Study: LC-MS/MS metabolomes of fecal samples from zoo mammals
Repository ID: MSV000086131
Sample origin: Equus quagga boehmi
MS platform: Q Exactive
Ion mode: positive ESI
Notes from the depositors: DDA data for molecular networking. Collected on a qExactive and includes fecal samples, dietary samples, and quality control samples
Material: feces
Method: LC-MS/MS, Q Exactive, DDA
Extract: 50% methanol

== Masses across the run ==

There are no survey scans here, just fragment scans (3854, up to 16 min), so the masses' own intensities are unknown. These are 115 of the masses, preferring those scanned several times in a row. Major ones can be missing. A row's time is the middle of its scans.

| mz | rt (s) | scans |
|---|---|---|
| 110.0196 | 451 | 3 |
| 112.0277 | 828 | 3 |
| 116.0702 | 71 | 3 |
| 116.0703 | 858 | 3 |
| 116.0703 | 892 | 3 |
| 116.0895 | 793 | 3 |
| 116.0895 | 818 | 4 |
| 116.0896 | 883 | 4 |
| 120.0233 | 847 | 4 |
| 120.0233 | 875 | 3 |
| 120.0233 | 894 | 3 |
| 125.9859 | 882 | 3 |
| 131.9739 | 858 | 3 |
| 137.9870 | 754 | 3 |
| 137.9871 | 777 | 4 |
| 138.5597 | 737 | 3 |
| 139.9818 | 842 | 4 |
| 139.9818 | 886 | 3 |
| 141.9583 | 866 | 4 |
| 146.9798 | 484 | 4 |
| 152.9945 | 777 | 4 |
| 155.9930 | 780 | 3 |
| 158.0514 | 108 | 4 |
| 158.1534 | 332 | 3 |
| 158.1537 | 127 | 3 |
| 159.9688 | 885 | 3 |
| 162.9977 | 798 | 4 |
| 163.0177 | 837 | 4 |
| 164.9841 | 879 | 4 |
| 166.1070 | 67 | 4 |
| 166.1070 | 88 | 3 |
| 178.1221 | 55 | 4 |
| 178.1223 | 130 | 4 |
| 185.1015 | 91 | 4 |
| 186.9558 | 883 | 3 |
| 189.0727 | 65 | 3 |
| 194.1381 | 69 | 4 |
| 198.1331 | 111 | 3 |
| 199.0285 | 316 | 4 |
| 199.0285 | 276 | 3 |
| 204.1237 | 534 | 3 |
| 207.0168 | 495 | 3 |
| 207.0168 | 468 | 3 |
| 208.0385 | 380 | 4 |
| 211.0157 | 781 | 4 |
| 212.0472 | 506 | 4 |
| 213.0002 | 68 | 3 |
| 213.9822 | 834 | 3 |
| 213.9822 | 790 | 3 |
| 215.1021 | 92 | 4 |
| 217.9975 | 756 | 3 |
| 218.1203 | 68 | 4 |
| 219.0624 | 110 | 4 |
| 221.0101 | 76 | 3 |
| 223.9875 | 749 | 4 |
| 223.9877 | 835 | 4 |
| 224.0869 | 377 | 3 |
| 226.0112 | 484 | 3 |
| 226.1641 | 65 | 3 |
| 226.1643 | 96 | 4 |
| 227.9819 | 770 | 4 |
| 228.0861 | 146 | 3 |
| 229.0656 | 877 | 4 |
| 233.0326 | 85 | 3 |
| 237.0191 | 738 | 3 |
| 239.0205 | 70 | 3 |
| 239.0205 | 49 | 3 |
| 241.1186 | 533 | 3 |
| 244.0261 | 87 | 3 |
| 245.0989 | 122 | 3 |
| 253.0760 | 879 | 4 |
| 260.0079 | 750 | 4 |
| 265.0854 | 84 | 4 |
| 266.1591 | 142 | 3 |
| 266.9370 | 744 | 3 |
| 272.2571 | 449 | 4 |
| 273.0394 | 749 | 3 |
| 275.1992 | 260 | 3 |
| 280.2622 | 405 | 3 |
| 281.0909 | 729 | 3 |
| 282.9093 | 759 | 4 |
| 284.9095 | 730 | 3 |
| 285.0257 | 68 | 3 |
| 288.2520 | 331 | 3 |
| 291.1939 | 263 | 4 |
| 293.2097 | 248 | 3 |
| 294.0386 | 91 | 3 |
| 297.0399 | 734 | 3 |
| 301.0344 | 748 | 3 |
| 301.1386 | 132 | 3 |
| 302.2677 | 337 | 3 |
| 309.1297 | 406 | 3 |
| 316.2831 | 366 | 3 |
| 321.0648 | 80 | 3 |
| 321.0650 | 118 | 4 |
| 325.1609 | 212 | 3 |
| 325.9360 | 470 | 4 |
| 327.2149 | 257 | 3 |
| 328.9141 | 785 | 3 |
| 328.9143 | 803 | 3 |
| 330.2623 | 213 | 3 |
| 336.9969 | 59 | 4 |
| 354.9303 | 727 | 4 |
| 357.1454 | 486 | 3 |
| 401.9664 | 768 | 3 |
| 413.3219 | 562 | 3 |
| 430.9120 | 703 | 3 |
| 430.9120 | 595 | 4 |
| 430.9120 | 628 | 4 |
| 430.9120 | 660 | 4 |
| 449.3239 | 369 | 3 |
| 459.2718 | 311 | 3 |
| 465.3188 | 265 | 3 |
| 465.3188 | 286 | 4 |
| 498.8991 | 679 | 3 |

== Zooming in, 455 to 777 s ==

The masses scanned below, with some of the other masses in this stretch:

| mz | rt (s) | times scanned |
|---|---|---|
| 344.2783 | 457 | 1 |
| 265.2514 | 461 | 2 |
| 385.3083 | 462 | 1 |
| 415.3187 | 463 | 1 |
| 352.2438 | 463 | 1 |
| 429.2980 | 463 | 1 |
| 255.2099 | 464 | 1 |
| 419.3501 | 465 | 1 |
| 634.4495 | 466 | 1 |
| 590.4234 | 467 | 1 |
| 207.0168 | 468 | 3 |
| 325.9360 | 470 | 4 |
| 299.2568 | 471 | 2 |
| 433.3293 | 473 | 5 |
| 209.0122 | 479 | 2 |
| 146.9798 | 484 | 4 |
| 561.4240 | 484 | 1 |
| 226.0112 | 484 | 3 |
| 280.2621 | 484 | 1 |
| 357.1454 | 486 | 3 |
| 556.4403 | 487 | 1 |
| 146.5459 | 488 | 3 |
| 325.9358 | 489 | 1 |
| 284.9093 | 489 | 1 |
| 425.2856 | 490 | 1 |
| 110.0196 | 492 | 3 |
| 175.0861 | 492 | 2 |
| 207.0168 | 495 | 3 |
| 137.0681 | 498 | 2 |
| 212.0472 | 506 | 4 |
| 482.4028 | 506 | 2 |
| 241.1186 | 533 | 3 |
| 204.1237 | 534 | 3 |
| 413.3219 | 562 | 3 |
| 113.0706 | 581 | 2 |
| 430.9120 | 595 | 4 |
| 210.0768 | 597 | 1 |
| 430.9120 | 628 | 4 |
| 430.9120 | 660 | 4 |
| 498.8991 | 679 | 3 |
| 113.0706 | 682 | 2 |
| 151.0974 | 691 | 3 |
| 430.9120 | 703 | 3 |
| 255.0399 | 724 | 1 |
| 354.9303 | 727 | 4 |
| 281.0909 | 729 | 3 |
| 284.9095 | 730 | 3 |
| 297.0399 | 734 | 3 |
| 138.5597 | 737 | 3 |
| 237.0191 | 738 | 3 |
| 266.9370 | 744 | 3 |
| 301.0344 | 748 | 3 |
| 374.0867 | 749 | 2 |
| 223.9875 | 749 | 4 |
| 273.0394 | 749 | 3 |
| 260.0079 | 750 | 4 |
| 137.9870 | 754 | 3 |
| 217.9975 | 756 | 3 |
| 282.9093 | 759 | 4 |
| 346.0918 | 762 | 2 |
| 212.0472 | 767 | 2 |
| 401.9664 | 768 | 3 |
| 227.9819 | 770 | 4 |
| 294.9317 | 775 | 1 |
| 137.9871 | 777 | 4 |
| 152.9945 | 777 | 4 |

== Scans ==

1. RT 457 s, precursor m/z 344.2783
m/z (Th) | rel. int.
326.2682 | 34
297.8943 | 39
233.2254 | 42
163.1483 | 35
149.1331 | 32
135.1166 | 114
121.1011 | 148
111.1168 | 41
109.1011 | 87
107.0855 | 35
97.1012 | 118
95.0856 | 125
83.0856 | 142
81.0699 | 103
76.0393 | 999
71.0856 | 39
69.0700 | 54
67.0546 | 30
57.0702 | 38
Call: Composition C19H38NO4+; not identified further. Confidence 1.00.

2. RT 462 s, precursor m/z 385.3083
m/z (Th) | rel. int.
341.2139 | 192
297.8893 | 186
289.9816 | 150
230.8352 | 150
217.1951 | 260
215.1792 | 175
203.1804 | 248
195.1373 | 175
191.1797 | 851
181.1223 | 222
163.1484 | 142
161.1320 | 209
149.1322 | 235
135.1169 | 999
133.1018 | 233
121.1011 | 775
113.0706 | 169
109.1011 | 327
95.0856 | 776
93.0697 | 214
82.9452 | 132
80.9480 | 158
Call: Composition C26H41O2+; not identified further. Confidence 0.99. Likely class: Steroids and steroid derivatives.

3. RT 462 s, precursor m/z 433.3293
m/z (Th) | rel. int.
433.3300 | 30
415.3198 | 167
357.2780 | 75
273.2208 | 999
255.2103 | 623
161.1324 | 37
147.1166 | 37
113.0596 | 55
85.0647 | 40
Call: Composition C27H45O4+; not identified further. Confidence 1.00.

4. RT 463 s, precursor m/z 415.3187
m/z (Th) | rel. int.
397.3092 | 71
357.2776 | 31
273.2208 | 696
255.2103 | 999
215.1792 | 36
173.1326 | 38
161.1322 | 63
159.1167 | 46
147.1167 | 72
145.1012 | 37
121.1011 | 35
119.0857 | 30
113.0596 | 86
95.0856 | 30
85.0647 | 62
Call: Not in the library, but it fragments like Tigogenin (CC1CCC2(OC1)OC1CC3C4CCC5CC(O)CCC5(C)C4CCC3(C)C1C2C) offset by -2.0157 = -H2. Formula C27H42O3, [M+H]+. The scaffold is a hypothesis.

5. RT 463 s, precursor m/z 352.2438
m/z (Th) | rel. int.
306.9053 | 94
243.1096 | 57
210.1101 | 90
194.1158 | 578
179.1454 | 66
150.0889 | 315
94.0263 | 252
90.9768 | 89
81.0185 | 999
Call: Ion C18H35NNaO4+, likely [M+Na]+ of C18H35NO4; structure open. Confidence 0.75.
Ranked candidates for C18H35NO4 [M+Na]+: CCCCCCCCC1OOC(CCCCCCCC(N)=O)O1 (in silico) (0.19) | something else (0.81)

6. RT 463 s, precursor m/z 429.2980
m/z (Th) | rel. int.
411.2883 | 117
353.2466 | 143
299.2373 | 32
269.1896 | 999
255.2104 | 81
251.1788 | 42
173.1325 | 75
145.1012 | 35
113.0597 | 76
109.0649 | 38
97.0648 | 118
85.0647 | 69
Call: Composition C27H41O4+; not identified further. Confidence 1.00.

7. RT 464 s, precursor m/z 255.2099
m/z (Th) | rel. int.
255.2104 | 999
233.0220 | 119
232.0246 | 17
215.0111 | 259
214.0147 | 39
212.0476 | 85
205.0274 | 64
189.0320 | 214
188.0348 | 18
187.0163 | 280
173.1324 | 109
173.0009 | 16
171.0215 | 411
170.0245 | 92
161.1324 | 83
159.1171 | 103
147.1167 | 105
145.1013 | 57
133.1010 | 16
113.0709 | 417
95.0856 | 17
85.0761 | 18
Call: Ion formula probably C19H27+. Possibly formed in the source. Much of the strong signal is not assigned to this ion.

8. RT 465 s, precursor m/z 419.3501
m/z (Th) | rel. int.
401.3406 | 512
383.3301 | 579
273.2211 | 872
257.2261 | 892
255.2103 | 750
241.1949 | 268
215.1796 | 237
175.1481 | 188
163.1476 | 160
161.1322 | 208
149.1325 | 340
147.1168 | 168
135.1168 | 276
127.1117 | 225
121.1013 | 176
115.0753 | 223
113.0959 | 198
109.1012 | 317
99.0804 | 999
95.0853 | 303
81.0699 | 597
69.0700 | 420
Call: Composition C27H47O3+; not identified further. Confidence 1.00.

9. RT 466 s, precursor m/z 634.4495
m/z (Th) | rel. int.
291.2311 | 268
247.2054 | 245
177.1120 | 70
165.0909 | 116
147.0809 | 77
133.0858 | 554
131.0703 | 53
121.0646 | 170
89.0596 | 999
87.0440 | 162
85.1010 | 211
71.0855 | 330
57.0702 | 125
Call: C33H60O10, seen as [M+NH4]+. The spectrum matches Nonoxynol-9, CCCCCCCCCc1ccc(OCCOCCOCCOCCOCCOCCOCCOCCOCCO)cc1 (MSI level 2).

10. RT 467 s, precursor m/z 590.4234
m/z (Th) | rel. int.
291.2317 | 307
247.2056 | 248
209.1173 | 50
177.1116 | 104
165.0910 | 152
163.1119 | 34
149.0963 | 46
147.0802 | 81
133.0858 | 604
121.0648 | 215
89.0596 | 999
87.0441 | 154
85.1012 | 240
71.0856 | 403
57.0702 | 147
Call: Ion C31H60NO9+, likely [M+NH4]+ of C31H56O9; structure open. Confidence 0.98.
Ranked candidates for C31H56O9 [M+NH4]+: CCCCCCCCCc1ccc(OCCOCCOCCOCCOCCOCCOCCOCCO)cc1 (0.42) | CCCCCCC(C)(C)c1ccc(OCCOCCOCCOCCOCCOCCOCCOCCO)cc1 (0.07) | CCC(C)CCC(CC)c1ccc(OCCOCCOCCOCCOCCOCCOCCOCCO)cc1 (0.03) | something else (0.48)

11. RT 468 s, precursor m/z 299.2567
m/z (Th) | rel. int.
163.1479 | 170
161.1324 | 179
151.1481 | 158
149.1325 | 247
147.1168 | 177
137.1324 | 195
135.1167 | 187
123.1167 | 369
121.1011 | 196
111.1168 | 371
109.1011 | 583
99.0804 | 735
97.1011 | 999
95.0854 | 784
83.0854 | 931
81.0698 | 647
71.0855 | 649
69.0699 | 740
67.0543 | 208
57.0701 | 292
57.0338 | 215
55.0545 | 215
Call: Composition C18H35O3+; not identified further. Confidence 1.00.

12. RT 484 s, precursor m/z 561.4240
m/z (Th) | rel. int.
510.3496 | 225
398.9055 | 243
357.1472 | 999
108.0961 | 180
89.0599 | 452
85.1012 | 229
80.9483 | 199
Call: Low-mass fragments fit 89.0599 C4H9O2+, 85.1012 C6H13+. Possible markers: 89.0599 (polyethylene glycol unit).

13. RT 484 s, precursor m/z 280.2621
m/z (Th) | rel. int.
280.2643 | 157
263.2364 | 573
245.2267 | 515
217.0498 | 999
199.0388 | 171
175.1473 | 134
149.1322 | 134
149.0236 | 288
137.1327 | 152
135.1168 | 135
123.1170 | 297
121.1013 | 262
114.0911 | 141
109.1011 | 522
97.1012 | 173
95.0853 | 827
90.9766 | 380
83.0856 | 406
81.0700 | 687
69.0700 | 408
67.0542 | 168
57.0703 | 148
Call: Composition C18H34NO+; not identified further. This scan alone may not settle the call. Confidence 0.98.

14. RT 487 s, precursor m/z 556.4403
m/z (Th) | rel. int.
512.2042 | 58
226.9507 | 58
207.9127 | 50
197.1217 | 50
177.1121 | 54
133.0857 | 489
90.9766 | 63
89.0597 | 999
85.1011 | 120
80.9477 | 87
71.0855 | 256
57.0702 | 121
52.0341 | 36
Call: [M+NH4]+ of C28H58O9; probably Octaethylene glycol monododecyl ether, CCCCCCCCCCCCOCCOCCOCCOCCOCCOCCOCCOCCO or a near isomer. Confidence 0.73.

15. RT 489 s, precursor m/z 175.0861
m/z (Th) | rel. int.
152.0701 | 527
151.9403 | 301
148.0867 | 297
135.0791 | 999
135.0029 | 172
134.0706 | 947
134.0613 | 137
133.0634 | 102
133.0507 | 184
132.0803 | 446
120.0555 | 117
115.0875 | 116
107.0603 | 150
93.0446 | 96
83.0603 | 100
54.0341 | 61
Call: Losses from the precursor: HNCO to 132.0803. Low-mass fragments fit 134.0706 C7H8N3+, 133.0507 C6H5N4+, 132.0803 C9H10N+, 120.0555 C6H6N3+, 107.0603 C6H7N2+.

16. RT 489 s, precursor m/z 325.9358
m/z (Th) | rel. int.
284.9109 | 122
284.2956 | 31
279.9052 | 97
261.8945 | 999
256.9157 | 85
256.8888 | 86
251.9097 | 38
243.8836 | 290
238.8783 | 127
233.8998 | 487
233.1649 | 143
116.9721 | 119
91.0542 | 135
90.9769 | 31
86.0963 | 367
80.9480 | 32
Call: Reads as inorganic or metal-containing ion. Confidence 0.80.

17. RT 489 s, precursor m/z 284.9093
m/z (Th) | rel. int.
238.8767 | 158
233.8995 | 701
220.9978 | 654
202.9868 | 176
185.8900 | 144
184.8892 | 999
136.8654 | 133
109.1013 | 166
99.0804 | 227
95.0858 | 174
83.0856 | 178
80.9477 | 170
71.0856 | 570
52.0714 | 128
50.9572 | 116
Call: Reads as inorganic or metal-containing ion. Confidence 0.80.

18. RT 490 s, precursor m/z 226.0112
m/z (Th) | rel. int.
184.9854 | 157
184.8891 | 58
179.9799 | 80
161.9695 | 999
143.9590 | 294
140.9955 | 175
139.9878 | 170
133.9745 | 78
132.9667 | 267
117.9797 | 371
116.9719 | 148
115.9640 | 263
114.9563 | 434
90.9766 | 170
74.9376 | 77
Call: Reads as inorganic or metal-containing ion. Confidence 0.80.

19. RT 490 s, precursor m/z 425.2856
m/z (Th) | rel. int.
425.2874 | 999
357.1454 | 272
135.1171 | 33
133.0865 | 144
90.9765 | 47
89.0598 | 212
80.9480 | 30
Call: Ion formula probably C22H42NaO6+. Confidence 0.75. Likely class: Fatty Acyls.

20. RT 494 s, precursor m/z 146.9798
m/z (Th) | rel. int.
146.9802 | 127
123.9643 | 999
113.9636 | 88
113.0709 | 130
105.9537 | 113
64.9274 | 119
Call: Reads as inorganic or metal-containing ion. Confidence 0.80.

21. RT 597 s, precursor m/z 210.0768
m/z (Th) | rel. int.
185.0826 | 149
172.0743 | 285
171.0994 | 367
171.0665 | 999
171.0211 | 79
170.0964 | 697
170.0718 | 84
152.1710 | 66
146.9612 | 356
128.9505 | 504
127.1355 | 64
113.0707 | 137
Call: Low-mass fragments fit 171.0665 C9H7N4+.

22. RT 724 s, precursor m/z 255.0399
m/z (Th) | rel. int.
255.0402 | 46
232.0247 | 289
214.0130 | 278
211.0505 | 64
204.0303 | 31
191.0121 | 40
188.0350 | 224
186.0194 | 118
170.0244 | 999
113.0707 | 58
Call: Formula candidates: C8H12N2NaO4S+ 0.08.

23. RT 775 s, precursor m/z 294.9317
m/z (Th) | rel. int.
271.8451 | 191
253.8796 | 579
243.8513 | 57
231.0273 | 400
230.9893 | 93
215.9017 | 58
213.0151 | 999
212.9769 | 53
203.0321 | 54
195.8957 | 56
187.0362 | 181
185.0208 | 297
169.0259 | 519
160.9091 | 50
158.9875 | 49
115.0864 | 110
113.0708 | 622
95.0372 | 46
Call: Unknown.

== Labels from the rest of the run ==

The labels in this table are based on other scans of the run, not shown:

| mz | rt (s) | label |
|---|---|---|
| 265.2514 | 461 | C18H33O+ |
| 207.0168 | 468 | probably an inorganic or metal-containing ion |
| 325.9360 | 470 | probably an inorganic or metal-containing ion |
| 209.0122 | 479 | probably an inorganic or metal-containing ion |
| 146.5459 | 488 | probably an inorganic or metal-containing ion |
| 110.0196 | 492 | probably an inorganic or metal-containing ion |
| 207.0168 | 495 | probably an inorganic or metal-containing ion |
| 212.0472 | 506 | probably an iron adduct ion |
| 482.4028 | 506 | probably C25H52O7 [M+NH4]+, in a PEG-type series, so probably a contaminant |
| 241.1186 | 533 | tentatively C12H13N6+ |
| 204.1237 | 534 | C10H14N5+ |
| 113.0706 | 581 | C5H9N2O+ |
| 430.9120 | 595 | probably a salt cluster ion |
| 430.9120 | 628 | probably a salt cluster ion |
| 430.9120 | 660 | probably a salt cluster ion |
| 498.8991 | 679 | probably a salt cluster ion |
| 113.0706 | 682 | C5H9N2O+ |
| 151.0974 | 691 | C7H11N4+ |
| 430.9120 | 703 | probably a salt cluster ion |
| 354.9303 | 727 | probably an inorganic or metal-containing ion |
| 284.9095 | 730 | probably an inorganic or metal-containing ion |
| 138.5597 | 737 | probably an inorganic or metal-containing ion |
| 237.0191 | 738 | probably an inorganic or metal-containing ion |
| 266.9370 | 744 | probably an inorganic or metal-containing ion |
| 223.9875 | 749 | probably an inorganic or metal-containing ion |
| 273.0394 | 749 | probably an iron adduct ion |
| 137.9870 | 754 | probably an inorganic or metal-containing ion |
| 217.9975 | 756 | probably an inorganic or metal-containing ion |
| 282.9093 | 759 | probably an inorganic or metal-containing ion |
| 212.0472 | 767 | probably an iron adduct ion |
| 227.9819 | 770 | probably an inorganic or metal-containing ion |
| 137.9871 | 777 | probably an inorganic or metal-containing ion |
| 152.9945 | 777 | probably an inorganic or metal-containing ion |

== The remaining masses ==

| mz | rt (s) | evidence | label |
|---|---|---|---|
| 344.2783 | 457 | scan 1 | C19H38NO4+ |
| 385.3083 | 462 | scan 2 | C26H41O2+ |
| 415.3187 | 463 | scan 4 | probably C27H42O3 [M+H]+ |
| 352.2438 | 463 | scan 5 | probably C18H35NO4 [M+Na]+ |
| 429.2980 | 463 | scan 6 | C27H41O4+ |
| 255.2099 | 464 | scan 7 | tentatively C19H27+ (the spectrum may be mixed) |
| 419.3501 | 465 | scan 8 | C27H47O3+ |
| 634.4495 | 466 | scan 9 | putatively Nonoxynol-9, C33H60O10 [M+NH4]+, usually a lab contaminant |
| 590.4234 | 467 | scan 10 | probably C31H56O9 [M+NH4]+, in a PEG-type series, so probably a contaminant |
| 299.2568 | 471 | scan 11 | C18H35O3+ |
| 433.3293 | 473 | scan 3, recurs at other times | C27H45O4+ (perhaps background, or a peak's tail) |
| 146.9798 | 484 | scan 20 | probably an inorganic or metal-containing ion |
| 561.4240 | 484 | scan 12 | unlabelled |
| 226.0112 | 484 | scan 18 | probably an inorganic or metal-containing ion |
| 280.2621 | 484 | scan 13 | probably C18H34NO+ |
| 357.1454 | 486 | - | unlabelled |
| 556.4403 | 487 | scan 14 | likely Octaethylene glycol monododecyl ether or an isomer, C28H58O9 [M+NH4]+, usually a lab contaminant |
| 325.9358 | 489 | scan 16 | probably an inorganic or metal-containing ion |
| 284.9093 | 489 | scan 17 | probably an inorganic or metal-containing ion |
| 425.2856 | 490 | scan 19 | tentatively C22H42NaO6+ |
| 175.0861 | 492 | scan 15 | unlabelled |
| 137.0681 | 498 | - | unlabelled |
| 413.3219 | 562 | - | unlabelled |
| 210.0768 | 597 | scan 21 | unlabelled |
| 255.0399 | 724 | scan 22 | unlabelled |
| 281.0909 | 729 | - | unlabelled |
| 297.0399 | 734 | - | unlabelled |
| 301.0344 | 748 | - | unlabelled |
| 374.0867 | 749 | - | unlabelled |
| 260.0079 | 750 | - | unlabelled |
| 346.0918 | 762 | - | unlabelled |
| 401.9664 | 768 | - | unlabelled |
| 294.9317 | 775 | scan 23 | unlabelled |